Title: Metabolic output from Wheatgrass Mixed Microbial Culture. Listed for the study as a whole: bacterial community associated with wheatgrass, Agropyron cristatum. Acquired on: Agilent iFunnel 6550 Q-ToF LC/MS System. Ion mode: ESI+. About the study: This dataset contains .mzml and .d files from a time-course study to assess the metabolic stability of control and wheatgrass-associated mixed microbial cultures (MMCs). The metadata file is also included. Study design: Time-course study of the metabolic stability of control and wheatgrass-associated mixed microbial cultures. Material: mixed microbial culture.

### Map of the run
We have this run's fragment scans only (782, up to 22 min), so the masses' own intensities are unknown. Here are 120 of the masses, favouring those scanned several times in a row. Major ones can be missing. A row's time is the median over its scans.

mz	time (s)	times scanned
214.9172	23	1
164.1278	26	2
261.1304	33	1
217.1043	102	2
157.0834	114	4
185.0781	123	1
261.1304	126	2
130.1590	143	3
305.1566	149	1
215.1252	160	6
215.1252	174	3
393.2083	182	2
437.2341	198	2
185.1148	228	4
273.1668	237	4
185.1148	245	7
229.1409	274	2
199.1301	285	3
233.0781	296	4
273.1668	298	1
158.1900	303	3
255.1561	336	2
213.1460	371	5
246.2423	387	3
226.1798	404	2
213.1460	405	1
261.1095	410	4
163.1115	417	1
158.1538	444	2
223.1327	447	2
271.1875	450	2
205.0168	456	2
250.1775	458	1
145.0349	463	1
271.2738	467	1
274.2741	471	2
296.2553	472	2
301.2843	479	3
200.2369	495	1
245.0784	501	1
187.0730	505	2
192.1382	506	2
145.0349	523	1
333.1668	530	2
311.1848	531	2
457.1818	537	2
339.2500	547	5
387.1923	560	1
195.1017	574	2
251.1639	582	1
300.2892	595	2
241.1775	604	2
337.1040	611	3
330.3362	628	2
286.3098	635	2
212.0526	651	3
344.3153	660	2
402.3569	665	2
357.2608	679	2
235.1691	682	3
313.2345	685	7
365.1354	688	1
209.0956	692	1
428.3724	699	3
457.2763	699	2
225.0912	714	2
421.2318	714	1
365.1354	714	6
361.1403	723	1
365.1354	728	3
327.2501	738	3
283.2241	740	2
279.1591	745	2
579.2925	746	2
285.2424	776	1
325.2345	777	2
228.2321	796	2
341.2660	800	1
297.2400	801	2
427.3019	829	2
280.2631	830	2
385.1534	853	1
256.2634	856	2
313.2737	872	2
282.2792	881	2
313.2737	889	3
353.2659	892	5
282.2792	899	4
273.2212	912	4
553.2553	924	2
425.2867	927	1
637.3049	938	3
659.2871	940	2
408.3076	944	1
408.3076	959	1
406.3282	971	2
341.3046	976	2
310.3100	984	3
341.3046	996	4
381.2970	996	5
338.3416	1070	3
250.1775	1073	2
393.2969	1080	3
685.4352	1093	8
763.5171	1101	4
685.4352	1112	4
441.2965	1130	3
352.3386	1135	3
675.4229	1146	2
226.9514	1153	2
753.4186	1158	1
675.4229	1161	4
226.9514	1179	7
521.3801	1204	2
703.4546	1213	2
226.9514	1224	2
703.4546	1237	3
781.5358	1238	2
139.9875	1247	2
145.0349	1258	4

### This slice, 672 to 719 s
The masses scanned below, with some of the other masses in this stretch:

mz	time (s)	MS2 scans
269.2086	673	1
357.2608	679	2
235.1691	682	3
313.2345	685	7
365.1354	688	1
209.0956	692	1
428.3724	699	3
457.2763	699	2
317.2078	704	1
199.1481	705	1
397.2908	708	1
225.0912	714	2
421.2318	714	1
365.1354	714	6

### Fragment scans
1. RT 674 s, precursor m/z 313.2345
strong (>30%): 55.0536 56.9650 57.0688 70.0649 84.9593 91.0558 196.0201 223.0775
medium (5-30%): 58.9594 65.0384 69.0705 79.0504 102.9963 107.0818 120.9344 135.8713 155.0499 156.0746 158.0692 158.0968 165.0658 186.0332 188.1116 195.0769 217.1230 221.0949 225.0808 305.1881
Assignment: Small ions: 70.0649 C4H8N+, 69.0705 C5H9+, 65.0384 C5H5+, 55.0536 C4H7+. Commonly read as 70.0649 (proline immonium), though other structures fit. Formula: undetermined. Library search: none.

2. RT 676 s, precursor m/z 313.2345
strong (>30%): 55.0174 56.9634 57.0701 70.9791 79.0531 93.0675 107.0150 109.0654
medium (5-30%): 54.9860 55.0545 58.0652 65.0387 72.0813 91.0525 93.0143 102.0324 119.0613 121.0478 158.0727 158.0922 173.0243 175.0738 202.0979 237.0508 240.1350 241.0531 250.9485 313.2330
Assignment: Small ions: 158.0922 C6H12N3O2+, 109.0654 C7H9O+, 72.0813 C4H10N+, 65.0387 C5H5+, 58.0652 C3H8N+, 57.0701 C4H9+, 55.0545 C4H7+, 55.0174 C3H3O+. Formula: undetermined. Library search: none.

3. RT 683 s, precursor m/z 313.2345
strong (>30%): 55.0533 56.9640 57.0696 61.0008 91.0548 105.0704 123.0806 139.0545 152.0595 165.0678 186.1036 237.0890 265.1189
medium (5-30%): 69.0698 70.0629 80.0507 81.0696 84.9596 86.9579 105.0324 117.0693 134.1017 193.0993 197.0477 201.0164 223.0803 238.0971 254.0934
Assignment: Small ions: 105.0704 C8H9+, 91.0548 C7H7+, 81.0696 C6H9+, 69.0698 C5H9+, 57.0696 C4H9+. Commonly read as 91.0548 (benzyl or tropylium), though other structures fit. Formula: undetermined. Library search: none.

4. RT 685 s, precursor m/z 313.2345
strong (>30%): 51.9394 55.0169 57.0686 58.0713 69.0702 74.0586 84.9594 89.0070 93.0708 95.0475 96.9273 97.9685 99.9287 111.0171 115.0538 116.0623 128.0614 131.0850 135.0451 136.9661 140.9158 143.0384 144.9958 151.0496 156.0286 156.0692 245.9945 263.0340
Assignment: Small ions: 69.0702 C5H9+. Formula: undetermined. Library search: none.

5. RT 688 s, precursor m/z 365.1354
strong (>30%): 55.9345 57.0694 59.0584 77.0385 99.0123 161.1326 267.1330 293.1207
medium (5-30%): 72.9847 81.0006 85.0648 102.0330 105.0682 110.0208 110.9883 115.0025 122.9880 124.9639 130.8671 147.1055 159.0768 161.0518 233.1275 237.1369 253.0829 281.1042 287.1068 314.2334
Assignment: Tentative composition C20H22NaO5+. Some main peaks are unassigned, so the spectrum may be mixed.

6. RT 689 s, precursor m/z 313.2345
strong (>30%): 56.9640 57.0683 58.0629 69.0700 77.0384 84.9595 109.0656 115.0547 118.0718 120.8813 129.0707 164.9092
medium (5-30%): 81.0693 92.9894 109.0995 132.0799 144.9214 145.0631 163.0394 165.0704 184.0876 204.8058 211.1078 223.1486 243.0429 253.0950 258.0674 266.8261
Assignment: Small ions: 132.0799 C9H10N+, 81.0693 C6H9+, 77.0384 C6H5+, 69.0700 C5H9+. Formula: undetermined. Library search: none.

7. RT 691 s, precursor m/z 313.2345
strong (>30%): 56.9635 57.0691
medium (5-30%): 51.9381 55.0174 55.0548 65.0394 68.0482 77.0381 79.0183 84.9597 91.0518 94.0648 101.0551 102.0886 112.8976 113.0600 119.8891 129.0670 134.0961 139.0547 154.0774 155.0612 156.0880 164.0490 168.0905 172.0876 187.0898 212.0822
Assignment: Small ions: 134.0961 C9H12N+, 113.0600 C6H9O2+, 94.0648 C6H8N+, 79.0183 C5H3O+, 77.0381 C6H5+, 57.0691 C4H9+, 55.0548 C4H7+, 55.0174 C3H3O+. Formula: undetermined. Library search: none.

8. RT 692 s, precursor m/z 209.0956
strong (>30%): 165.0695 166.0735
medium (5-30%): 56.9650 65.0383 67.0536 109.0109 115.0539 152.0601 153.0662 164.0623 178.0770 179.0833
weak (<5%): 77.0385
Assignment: Ion formula C15H13O+; adduct and structure open.
Peak assignments: 65.0383: C5H5+ | 67.0536: C5H7+ | 77.0385: C6H5+ | 115.0539: C9H7+ (C6H6O lost) | 164.0623: C13H8+• | 165.0695: C13H9+ (C2H4O lost)

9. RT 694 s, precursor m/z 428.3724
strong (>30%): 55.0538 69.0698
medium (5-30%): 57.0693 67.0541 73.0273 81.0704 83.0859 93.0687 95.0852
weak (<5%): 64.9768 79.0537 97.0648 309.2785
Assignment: Ion formula C25H50NO4+; adduct and structure open.
Peak assignments: 55.0538: C4H7+ | 57.0693: C4H9+ | 67.0541: C5H7+ | 69.0698: C5H9+ | 73.0273: C3H5O2+ | 79.0537: C6H7+ | 81.0704: C6H9+ | 83.0859: C6H11+ | 95.0852: C7H11+ | 97.0648: C6H9O+ | 309.2785: C20H37O2+

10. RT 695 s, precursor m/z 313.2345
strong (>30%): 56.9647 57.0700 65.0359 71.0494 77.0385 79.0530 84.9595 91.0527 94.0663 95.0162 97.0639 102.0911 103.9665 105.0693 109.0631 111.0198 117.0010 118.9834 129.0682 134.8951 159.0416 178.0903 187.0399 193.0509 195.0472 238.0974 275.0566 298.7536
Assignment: Small ions: 105.0693 C8H9+, 102.0911 C5H12NO+, 77.0385 C6H5+, 71.0494 C4H7O+, 57.0700 C4H9+. Formula: undetermined. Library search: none.

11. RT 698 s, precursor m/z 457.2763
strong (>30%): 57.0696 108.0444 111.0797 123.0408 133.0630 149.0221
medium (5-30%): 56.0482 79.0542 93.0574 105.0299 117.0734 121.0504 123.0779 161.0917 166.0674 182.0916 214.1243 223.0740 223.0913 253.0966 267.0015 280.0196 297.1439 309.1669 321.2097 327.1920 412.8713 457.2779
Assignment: Small ions: 161.0917 C6H13N2O3+, 108.0444 C6H6NO+, 79.0542 C6H7+, 57.0696 C4H9+. Formula: undetermined. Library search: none.

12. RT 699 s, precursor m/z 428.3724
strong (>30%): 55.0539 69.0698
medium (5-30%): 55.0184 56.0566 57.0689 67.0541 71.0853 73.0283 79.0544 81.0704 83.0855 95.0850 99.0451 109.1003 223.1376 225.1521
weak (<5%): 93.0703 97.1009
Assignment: Ion formula C25H50NO4+; adduct and structure open.
Peak assignments: 55.0184: C3H3O+ | 55.0539: C4H7+ | 57.0689: C4H9+ | 67.0541: C5H7+ | 69.0698: C5H9+ | 71.0853: C5H11+ | 73.0283: C3H5O2+ | 79.0544: C6H7+ | 81.0704: C6H9+ | 83.0855: C6H11+ | 93.0703: C7H9+ | 95.0850: C7H11+ | 97.1009: C7H13+ | 109.1003: C8H13+

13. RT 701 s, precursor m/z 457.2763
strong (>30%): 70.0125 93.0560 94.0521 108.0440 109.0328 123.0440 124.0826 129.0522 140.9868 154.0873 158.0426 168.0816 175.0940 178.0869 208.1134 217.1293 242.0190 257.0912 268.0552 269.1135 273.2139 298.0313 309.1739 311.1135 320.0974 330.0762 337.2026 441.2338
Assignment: Small ions: 123.0440 C7H7O2+. Formula: undetermined. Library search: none.

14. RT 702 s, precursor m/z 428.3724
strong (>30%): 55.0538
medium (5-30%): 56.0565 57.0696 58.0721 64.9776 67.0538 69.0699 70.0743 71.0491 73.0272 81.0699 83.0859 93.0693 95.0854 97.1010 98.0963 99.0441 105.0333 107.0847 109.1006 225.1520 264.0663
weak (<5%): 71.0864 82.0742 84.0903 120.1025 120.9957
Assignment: Ion formula C25H50NO4+; adduct and structure open.
Peak assignments: 55.0538: C4H7+ | 57.0696: C4H9+ | 67.0538: C5H7+ | 69.0699: C5H9+ | 71.0491: C4H7O+ | 71.0864: C5H11+ | 81.0699: C6H9+ | 83.0859: C6H11+ | 93.0693: C7H9+ | 95.0854: C7H11+ | 97.1010: C7H13+ | 98.0963: C6H12N+ | 99.0441: C5H7O2+ | 105.0333: C7H5O+ | 107.0847: C8H11+ | 109.1006: C8H13+ | 120.1025: C5H14NO2+

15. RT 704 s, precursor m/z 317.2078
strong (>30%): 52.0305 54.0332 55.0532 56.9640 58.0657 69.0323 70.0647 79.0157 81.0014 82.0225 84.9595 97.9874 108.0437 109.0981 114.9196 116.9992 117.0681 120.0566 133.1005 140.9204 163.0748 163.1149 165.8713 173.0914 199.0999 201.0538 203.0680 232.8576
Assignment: Small ions: 173.0914 C7H13N2O3+, 133.1005 C10H13+, 70.0647 C4H8N+, 58.0657 C3H8N+, 54.0332 C3H4N+. Commonly read as 70.0647 (proline immonium), though other structures fit. Formula: undetermined. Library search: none.

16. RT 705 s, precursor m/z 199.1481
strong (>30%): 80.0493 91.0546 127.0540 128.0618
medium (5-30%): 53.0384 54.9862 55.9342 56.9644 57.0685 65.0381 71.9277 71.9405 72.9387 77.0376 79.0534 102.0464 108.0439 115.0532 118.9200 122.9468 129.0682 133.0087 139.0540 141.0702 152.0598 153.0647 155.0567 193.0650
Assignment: Ion formula C15H19+; adduct and structure open.
Peak assignments: 53.0384: C4H5+ | 65.0381: C5H5+ | 77.0376: C6H5+ | 79.0534: C6H7+ | 91.0546: C7H7+ | 115.0532: C9H7+ (C6H12 lost) | 127.0540: C10H7+ (C5H12 lost) | 128.0618: C10H8+• | 141.0702: C11H9+ (C4H10 lost)

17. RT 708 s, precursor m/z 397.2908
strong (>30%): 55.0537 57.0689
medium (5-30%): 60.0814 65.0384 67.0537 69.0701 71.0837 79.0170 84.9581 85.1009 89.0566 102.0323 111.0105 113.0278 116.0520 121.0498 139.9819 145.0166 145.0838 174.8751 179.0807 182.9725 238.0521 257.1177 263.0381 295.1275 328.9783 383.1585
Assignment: Small ions: 85.1009 C6H13+, 79.0170 C5H3O+, 69.0701 C5H9+, 67.0537 C5H7+, 65.0384 C5H5+, 60.0814 C3H10N+, 55.0537 C4H7+. Formula: undetermined. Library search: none.

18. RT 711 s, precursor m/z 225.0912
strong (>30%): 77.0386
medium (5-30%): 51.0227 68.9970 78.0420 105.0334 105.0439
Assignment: Tentatively Dibenzoylmethane, O=C(CC(=O)c1ccccc1)c1ccccc1 (C15H12O2, [M+H]+).
Possible structures for C15H12O2 [M+H]+ (probability): Dibenzoylmethane, O=C(CC(=O)c1ccccc1)c1ccccc1: 53% | other: 47%
Peak assignments: 51.0227: C4H3+ | 68.9970: C3HO2+ | 77.0386: C6H5+ | 105.0334: C7H5O+

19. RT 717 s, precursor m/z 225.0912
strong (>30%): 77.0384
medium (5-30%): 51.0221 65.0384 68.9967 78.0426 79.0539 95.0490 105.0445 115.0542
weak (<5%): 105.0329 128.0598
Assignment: Tentatively Dibenzoylmethane, O=C(CC(=O)c1ccccc1)c1ccccc1 (C15H12O2, [M+H]+).
Possible structures for C15H12O2 [M+H]+ (probability): Dibenzoylmethane, O=C(CC(=O)c1ccccc1)c1ccccc1: 51% | other: 49%
Peak assignments: 51.0221: C4H3+ | 65.0384: C5H5+ | 68.9967: C3HO2+ | 77.0384: C6H5+ | 79.0539: C6H7+ | 95.0490: C6H7O+ | 105.0329: C7H5O+ | 115.0542: C9H7+

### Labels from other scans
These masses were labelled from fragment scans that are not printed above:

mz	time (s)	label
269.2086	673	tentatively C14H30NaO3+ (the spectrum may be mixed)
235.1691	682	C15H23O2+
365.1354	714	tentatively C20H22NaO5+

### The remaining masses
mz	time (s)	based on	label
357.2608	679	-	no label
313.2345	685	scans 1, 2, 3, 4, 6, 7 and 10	no label
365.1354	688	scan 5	tentatively C20H22NaO5+ (the spectrum may be mixed)
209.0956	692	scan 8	C15H13O+
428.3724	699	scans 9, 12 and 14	C25H50NO4+
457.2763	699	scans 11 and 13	no label
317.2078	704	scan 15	no label
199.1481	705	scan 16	C15H19+
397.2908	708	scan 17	no label
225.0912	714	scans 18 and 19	tentatively Dibenzoylmethane, C15H12O2 [M+H]+
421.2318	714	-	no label